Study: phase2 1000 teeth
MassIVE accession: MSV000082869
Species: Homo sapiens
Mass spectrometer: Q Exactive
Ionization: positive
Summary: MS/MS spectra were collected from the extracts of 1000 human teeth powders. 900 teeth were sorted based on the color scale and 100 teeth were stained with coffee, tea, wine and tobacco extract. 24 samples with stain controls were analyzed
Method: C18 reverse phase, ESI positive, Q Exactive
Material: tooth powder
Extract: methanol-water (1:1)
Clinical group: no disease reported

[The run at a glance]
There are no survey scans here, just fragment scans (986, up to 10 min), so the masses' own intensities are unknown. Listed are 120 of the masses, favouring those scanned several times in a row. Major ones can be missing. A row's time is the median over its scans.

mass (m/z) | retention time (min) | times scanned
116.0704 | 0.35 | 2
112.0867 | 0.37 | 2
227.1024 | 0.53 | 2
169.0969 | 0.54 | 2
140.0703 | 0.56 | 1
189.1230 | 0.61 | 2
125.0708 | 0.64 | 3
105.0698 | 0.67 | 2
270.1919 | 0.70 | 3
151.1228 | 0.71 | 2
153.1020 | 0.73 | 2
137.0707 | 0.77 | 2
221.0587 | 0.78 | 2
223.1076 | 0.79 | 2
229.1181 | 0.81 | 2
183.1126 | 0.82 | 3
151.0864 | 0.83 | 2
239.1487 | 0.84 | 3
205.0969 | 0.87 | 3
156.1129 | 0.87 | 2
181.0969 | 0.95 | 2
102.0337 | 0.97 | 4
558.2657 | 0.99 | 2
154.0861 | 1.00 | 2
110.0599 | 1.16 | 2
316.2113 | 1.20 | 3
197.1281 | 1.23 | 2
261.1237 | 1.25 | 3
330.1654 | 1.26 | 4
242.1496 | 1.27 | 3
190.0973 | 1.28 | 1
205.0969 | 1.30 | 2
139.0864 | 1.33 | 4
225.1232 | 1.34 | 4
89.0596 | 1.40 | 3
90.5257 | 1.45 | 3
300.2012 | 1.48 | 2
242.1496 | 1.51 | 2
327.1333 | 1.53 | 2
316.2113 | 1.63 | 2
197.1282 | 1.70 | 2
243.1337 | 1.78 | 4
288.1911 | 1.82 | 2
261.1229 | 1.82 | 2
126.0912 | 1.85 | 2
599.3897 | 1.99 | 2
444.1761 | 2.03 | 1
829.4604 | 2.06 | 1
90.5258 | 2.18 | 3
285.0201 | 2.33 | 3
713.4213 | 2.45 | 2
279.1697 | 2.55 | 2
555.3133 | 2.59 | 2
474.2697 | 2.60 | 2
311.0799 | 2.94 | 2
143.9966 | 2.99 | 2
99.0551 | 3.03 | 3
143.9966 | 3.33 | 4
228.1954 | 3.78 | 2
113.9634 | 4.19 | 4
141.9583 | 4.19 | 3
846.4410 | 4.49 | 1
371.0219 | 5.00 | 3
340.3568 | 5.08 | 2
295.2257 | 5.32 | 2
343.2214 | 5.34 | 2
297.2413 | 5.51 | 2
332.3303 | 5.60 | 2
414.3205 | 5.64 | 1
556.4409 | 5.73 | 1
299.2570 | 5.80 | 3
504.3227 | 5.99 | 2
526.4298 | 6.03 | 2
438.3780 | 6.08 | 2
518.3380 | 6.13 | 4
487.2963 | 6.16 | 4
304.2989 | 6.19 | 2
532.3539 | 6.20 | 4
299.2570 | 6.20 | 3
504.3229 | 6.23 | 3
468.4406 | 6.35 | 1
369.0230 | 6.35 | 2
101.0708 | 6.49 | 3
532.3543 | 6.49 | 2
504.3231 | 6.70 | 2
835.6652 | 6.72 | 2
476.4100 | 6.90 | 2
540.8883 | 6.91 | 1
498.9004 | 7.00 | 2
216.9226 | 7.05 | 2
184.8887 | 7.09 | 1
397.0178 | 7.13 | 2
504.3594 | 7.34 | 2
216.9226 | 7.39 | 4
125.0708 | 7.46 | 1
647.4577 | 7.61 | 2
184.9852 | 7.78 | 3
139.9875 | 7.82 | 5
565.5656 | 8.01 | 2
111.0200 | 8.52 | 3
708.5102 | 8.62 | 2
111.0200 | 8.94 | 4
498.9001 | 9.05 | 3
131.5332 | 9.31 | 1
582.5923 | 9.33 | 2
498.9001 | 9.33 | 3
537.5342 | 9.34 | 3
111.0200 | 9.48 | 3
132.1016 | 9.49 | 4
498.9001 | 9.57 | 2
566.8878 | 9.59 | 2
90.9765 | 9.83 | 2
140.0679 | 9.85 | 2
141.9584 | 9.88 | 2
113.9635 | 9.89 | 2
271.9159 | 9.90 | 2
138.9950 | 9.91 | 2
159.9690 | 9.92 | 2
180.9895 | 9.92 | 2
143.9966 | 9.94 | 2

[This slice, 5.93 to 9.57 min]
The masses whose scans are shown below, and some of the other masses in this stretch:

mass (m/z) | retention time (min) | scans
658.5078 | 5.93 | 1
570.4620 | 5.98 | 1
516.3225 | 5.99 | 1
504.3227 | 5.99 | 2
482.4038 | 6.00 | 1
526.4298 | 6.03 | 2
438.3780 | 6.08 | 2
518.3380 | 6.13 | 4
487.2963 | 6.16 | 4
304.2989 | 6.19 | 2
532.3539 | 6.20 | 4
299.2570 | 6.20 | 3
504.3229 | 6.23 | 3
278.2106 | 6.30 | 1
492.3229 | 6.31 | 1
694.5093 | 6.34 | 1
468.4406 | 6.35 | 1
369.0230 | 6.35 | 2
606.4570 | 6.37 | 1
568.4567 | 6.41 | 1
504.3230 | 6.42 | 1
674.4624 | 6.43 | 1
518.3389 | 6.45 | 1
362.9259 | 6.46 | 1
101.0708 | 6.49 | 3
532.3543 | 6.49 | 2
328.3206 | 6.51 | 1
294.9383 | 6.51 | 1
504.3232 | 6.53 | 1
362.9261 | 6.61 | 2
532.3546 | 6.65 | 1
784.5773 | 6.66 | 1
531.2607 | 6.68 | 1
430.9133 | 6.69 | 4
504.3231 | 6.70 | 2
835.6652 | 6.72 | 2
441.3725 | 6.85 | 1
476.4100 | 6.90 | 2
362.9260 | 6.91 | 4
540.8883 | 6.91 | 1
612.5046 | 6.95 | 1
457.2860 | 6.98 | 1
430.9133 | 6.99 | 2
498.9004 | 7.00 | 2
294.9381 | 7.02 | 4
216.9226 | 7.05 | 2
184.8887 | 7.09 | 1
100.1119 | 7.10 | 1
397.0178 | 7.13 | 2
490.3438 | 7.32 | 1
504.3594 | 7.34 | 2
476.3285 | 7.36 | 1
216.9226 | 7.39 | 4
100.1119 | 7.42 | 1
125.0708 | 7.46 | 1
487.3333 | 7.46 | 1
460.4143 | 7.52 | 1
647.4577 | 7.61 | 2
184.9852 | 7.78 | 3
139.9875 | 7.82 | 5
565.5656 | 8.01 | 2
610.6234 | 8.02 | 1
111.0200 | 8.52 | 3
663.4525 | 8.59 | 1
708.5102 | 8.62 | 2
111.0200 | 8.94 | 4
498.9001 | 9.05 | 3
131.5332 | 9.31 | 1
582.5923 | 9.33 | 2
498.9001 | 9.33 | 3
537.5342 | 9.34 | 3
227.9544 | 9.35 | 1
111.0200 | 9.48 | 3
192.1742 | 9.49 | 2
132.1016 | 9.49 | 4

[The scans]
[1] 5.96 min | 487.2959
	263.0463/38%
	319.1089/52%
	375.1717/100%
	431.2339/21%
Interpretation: Tentatively CC(C)(C)c1cc2c(c(C(C)(C)C)c1)OP(=O)(O)Oc1c(cc(C(C)(C)C)cc1C(C)(C)C)C2 (C29H43O4P, [M+H]+). Likely class: Organic phosphoric acids and derivatives.
Peak formulas, by exact mass:
  263.0463 C13H12O4P+
  319.1089 C17H20O4P+
  375.1717 C21H28O4P+
  431.2339 C25H36O4P+
Ranked candidates for C29H43O4P [M+H]+:
  CC(C)(C)c1cc2c(c(C(C)(C)C)c1)OP(=O)(O)Oc1c(cc(C(C)(C)C)cc1C(C)(C)C)C2 54%
  CC(C)(C)c1ccc2c(C(C)(C)C)c1Cc1c(C(C)(C)C)ccc(c1C(C)(C)C)OP(=O)(O)O2 4%
  COP1(=O)Oc2c(cc(C(C)(C)C)cc2C(C)(C)C)-c2cc(C(C)(C)C)cc(C(C)(C)C)c2O1 4%
  CC(C)(C)c1cc2c(c(C(C)(C)C)c1)Cc1c(cc(C(C)(C)C)cc1C(C)(C)C)OP(=O)(O)O2 4%
  other 34%

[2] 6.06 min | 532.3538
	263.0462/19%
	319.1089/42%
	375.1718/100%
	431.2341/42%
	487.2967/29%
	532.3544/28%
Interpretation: Mass differences fit C2H7N to 487.2967. Tentative formulas, best first: C31H51NO4P+ 0.36.

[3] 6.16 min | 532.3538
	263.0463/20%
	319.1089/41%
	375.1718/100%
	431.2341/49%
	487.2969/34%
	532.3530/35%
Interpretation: Mass differences fit C2H7N to 487.2969. Tentative formulas, best first: C31H51NO4P+ 0.37.

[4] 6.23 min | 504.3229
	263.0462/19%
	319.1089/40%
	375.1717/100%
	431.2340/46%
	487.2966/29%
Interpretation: This mass peaks at the same time as that of scan 1, and together they fit one molecule, C29H43O4P, as [M+H]+ there and [M+NH4]+ here. Tentatively CC(C)(C)c1cc2c(c(C(C)(C)C)c1)OP(=O)(O)Oc1c(cc(C(C)(C)C)cc1C(C)(C)C)C2 (C29H43O4P, [M+NH4]+).
Peak formulas, by exact mass:
  263.0462 C13H12O4P+
  319.1089 C17H20O4P+
  375.1717 C21H28O4P+
  431.2340 C25H36O4P+
  487.2966 C29H44O4P+
Ranked candidates for C29H43O4P [M+NH4]+:
  CC(C)(C)c1cc2c(c(C(C)(C)C)c1)OP(=O)(O)Oc1c(cc(C(C)(C)C)cc1C(C)(C)C)C2 63%
  other 37%

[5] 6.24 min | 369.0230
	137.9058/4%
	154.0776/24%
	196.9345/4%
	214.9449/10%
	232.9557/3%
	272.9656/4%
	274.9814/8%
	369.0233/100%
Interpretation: Reads as inorganic or metal-containing ion.

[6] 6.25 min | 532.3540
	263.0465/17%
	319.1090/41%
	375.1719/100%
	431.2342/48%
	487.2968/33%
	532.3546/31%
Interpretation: Mass differences fit C2H7N to 487.2968. Tentative formulas, best first: C31H51NO4P+ 0.35.

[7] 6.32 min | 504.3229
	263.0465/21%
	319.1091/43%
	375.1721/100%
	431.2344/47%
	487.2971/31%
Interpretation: This mass peaks at the same time as that of scan 1, and together they fit one molecule, C29H43O4P, as [M+H]+ there and [M+NH4]+ here. Tentatively CC(C)(C)c1cc2c(c(C(C)(C)C)c1)OP(=O)(O)Oc1c(cc(C(C)(C)C)cc1C(C)(C)C)C2 (C29H43O4P, [M+NH4]+).
Peak formulas, by exact mass:
  263.0465 C13H12O4P+
  319.1091 C17H20O4P+
  375.1721 C21H28O4P+
  431.2344 C25H36O4P+
  487.2971 C29H44O4P+
Ranked candidates for C29H43O4P [M+NH4]+:
  CC(C)(C)c1cc2c(c(C(C)(C)C)c1)OP(=O)(O)Oc1c(cc(C(C)(C)C)cc1C(C)(C)C)C2 63%
  other 37%

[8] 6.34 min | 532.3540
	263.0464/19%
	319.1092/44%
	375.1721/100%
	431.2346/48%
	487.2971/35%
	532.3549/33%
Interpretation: Mass differences fit C2H7N to 487.2971. Tentative formulas, best first: C31H51NO4P+ 0.37.

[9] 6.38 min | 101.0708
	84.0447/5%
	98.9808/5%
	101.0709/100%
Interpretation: The ion is C4H9N2O+. This scan alone may not settle the call.

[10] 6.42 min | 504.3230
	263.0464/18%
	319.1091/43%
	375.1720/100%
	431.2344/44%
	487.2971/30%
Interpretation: Tentatively CC(C)(C)c1cc2c(c(C(C)(C)C)c1)OP(=O)(O)Oc1c(cc(C(C)(C)C)cc1C(C)(C)C)C2 (C29H43O4P, [M+NH4]+).
Peak formulas, by exact mass:
  263.0464 C13H12O4P+
  319.1091 C17H20O4P+
  375.1720 C21H28O4P+
  431.2344 C25H36O4P+
  487.2971 C29H44O4P+
Ranked candidates for C29H43O4P [M+NH4]+:
  CC(C)(C)c1cc2c(c(C(C)(C)C)c1)OP(=O)(O)Oc1c(cc(C(C)(C)C)cc1C(C)(C)C)C2 63%
  other 37%

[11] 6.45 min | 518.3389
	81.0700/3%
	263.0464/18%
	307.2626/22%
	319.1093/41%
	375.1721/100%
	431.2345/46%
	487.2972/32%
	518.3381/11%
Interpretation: Mass differences fit CH5N to 487.2972. Tentative formulas, best first: C30H49NO4P+ 0.39.

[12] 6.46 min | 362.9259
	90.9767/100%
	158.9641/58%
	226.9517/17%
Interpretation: Reads as salt cluster ion.

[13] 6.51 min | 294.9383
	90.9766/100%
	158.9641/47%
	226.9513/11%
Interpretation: Reads as salt cluster ion.

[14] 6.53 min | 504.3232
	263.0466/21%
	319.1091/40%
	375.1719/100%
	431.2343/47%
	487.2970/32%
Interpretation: Tentatively CC(C)(C)c1cc2c(c(C(C)(C)C)c1)OP(=O)(O)Oc1c(cc(C(C)(C)C)cc1C(C)(C)C)C2 (C29H43O4P, [M+NH4]+).
Peak formulas, by exact mass:
  263.0466 C13H12O4P+
  319.1091 C17H20O4P+
  375.1719 C21H28O4P+
  431.2343 C25H36O4P+
  487.2970 C29H44O4P+
Ranked candidates for C29H43O4P [M+NH4]+:
  CC(C)(C)c1cc2c(c(C(C)(C)C)c1)OP(=O)(O)Oc1c(cc(C(C)(C)C)cc1C(C)(C)C)C2 63%
  other 37%

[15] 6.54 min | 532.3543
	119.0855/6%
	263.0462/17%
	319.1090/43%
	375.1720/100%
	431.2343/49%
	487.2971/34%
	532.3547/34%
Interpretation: Best ion formula, uncertain: C31H48NO6+. The selected precursor is its M+2 isotope peak.

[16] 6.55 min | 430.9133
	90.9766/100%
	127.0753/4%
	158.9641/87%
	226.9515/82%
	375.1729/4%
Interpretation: Reads as salt cluster ion.

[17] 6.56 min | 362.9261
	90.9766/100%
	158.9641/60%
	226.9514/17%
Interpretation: Reads as salt cluster ion.

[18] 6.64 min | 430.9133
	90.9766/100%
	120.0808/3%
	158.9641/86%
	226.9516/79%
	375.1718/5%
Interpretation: Reads as salt cluster ion.

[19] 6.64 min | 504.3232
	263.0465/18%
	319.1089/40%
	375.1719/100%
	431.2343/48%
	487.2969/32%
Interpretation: Tentatively CC(C)(C)c1cc2c(c(C(C)(C)C)c1)OP(=O)(O)Oc1c(cc(C(C)(C)C)cc1C(C)(C)C)C2 (C29H43O4P, [M+NH4]+).
Peak formulas, by exact mass:
  263.0465 C13H12O4P+
  319.1089 C17H20O4P+
  375.1719 C21H28O4P+
  431.2343 C25H36O4P+
  487.2969 C29H44O4P+
Ranked candidates for C29H43O4P [M+NH4]+:
  CC(C)(C)c1cc2c(c(C(C)(C)C)c1)OP(=O)(O)Oc1c(cc(C(C)(C)C)cc1C(C)(C)C)C2 63%
  other 37%

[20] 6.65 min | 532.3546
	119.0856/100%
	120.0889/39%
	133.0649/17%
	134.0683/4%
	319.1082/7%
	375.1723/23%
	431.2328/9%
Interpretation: Best ion formula, uncertain: C31H48NO6+. The selected precursor is its M+2 isotope peak.

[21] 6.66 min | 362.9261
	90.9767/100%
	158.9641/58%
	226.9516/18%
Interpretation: Reads as salt cluster ion.

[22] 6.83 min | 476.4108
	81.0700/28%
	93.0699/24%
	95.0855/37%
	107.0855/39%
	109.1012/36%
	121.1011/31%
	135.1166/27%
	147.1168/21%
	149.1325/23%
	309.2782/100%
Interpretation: Ion C30H54NO3+, likely [M+NH4]+ of C30H50O3; structure open.
Peak formulas, by exact mass:
  81.0700 C6H9+
  93.0699 C7H9+
  95.0855 C7H11+
  107.0855 C8H11+
  109.1012 C8H13+
  121.1011 C9H13+
  135.1166 C10H15+
  147.1168 C11H15+
  149.1325 C11H17+
  309.2782 C20H37O2+

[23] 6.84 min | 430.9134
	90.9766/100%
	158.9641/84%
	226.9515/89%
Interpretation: Reads as salt cluster ion.

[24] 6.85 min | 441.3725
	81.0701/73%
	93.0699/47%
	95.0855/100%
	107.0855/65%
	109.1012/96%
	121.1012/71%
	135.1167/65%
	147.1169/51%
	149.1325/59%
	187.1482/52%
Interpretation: Appears at about the same time as scan 22, and the two masses fit one molecule, C30H50O3, as [M+NH4]+ there and [M+H-H2O]+ here. That would make the ion C30H49O2+.
Peak formulas, by exact mass:
  81.0701 C6H9+
  93.0699 C7H9+
  95.0855 C7H11+
  107.0855 C8H11+
  109.1012 C8H13+
  121.1012 C9H13+
  135.1167 C10H15+
  147.1169 C11H15+
  149.1325 C11H17+
  187.1482 C14H19+

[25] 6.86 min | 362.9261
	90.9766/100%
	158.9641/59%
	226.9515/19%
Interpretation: Reads as salt cluster ion.

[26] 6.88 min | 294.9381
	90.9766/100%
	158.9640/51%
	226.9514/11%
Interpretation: Reads as salt cluster ion.

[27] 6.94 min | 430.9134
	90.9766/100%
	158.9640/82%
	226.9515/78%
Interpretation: Reads as salt cluster ion.

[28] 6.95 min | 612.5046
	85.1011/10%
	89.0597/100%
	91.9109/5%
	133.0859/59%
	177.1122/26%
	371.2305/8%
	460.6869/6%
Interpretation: Ion C32H70NO9+, likely [M+NH4]+ of C32H66O9; structure open.
Peak formulas, by exact mass:
  85.1011 C6H13+
Ranked candidates for C32H66O9 [M+NH4]+:
  CCCCCCCCCCCCCCCCOCCOCCOCCOCCOCCOCCOCCOCCO 49%
  CCCCCCCCCCCCCCC(C)OCCOCCOCCOCCOCCOCCOCCOCCO (in silico) 3%
  other 48%

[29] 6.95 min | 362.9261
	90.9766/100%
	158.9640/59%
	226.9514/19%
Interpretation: Reads as salt cluster ion.

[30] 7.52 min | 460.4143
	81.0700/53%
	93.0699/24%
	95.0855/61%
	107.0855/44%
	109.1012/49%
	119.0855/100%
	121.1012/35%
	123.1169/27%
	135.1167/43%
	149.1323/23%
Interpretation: Ion C30H54NO2+, likely [M+NH4]+ of C30H50O2; structure open. Likely class: Prenol lipids.
Peak formulas, by exact mass:
  81.0700 C6H9+
  93.0699 C7H9+
  95.0855 C7H11+
  107.0855 C8H11+
  109.1012 C8H13+
  119.0855 C9H11+
  121.1012 C9H13+
  123.1169 C9H15+
  135.1167 C10H15+
  149.1323 C11H17+
Ranked candidates for C30H50O2 [M+NH4]+:
  diepoxysqualene, CC(=CCCC=C(C)CCC=C(C)CCC1OC1(C)C)CCC=C(C)CCC1OC1(C)C 20%
  CC(=CCCC=C(C)CCC1OC1(C)C)CCC=C(C)CCC=C(C)CCC1OC1(C)C 3%
  other 77%

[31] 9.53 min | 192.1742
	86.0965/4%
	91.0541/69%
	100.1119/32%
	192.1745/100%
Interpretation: The ion is C13H22N+. Likely class: Benzene and substituted derivatives.
Peak formulas, by exact mass:
  86.0965 C5H12N+
  91.0541 C7H7+
  100.1119 C6H14N+
  192.1745 precursor

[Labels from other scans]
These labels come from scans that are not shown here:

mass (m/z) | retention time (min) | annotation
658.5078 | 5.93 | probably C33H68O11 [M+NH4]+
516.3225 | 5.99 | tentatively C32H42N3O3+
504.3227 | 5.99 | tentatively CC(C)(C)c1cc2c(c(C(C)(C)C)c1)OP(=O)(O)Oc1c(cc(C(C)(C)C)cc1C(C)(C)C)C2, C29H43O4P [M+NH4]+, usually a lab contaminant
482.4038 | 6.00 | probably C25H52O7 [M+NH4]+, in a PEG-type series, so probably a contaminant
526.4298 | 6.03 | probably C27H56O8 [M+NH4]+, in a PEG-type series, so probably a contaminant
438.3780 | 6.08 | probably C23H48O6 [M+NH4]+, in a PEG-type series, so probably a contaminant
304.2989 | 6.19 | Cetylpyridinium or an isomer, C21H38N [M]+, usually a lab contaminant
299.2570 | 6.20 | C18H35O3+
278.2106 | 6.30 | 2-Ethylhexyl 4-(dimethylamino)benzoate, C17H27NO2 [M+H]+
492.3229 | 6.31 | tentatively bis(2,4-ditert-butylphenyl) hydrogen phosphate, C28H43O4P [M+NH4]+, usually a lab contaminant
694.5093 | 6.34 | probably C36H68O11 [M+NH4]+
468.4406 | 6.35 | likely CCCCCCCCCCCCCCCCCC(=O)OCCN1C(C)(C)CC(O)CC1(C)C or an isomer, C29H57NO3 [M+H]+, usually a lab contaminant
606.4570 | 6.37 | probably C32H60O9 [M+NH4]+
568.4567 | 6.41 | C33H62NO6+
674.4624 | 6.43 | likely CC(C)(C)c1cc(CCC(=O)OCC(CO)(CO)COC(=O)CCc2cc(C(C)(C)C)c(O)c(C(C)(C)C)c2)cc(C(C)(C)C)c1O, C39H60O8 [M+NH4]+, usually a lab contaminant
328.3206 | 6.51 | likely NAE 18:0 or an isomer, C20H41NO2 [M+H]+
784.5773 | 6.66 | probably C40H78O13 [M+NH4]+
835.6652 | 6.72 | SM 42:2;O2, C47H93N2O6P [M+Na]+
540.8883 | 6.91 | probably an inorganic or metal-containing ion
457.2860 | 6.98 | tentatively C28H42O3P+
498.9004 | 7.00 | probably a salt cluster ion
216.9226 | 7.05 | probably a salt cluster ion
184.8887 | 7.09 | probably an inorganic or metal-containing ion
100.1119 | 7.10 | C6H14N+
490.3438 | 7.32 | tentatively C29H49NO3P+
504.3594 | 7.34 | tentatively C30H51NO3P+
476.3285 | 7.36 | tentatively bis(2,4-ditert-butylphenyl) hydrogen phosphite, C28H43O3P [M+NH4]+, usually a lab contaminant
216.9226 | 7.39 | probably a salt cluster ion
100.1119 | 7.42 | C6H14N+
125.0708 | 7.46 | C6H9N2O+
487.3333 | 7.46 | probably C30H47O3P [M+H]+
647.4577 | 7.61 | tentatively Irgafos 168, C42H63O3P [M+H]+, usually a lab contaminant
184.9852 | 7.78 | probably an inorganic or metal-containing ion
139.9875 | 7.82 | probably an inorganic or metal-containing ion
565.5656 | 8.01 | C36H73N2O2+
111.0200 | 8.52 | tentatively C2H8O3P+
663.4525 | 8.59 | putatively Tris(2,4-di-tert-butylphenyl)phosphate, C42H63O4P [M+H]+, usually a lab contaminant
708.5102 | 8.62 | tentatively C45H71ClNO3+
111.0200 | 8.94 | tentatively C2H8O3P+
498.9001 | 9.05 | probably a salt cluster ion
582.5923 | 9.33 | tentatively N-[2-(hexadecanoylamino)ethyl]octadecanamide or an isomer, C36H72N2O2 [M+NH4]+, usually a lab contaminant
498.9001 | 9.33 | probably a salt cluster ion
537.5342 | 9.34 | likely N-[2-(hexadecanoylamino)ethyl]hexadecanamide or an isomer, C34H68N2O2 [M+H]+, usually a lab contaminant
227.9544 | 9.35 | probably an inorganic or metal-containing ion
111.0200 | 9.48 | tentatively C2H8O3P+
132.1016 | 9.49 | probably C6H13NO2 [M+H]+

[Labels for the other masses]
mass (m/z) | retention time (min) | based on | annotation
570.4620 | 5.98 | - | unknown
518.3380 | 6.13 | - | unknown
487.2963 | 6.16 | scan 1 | tentatively CC(C)(C)c1cc2c(c(C(C)(C)C)c1)OP(=O)(O)Oc1c(cc(C(C)(C)C)cc1C(C)(C)C)C2, C29H43O4P [M+H]+, usually a lab contaminant
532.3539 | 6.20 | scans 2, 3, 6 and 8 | unknown
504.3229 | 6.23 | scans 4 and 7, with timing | probably [M+NH4]+ of the molecule that gives 487.2963 (C29H43O4P), usually a lab contaminant
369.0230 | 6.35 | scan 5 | probably an inorganic or metal-containing ion
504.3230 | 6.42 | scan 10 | tentatively CC(C)(C)c1cc2c(c(C(C)(C)C)c1)OP(=O)(O)Oc1c(cc(C(C)(C)C)cc1C(C)(C)C)C2, C29H43O4P [M+NH4]+, usually a lab contaminant
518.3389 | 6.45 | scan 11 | unknown
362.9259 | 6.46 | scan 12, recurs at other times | probably a salt cluster ion (perhaps background, or a peak's tail)
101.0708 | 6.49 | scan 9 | probably C4H9N2O+
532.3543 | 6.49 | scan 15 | perhaps an isotope peak of C31H48NO6+
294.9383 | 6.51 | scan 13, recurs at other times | probably a salt cluster ion (perhaps background, or a peak's tail)
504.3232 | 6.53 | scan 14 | tentatively CC(C)(C)c1cc2c(c(C(C)(C)C)c1)OP(=O)(O)Oc1c(cc(C(C)(C)C)cc1C(C)(C)C)C2, C29H43O4P [M+NH4]+, usually a lab contaminant
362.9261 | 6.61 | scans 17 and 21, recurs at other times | probably a salt cluster ion (perhaps background, or a peak's tail)
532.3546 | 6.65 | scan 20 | perhaps an isotope peak of C31H48NO6+
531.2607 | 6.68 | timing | probably [M+2Na-H]+ of the molecule that gives 504.3231 (C29H43O4P), usually a lab contaminant
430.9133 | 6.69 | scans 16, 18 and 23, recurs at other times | probably a salt cluster ion (perhaps background, or a peak's tail)
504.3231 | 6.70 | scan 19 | tentatively CC(C)(C)c1cc2c(c(C(C)(C)C)c1)OP(=O)(O)Oc1c(cc(C(C)(C)C)cc1C(C)(C)C)C2, C29H43O4P [M+NH4]+, usually a lab contaminant
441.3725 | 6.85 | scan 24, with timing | probably [M+H-H2O]+ of the molecule that gives 476.4100 (C30H50O3)
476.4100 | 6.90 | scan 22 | probably C30H50O3 [M+NH4]+
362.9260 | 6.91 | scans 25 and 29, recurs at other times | probably a salt cluster ion (perhaps background, or a peak's tail)
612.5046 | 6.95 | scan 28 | probably C32H66O9 [M+NH4]+
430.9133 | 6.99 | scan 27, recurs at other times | probably a salt cluster ion (perhaps background, or a peak's tail)
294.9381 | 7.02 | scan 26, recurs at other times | probably a salt cluster ion (perhaps background, or a peak's tail)
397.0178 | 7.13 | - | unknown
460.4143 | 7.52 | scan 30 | probably C30H50O2 [M+NH4]+
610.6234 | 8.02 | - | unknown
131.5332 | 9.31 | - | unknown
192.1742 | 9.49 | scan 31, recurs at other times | C13H22N+ (perhaps background, or a peak's tail)

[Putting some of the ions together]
- At 6.16 min, 2 masses probably come from one molecule, tentatively CC(C)(C)c1cc2c(c(C(C)(C)C)c1)OP(=O)(O)Oc1c(cc(C(C)(C)C)cc1C(C)(C)C)C2 (C29H43O4P), usually a lab contaminant: 487.2963 [M+H]+ and 504.3229 [M+NH4]+.
- At 6.70 min, 2 masses probably come from one molecule, tentatively CC(C)(C)c1cc2c(c(C(C)(C)C)c1)OP(=O)(O)Oc1c(cc(C(C)(C)C)cc1C(C)(C)C)C2 (C29H43O4P), usually a lab contaminant: 504.3231 [M+NH4]+ and 531.2607 [M+2Na-H]+.
- At 6.90 min, 2 masses probably come from one molecule, C30H50O3: 476.4100 [M+NH4]+ and 441.3725 [M+H-H2O]+.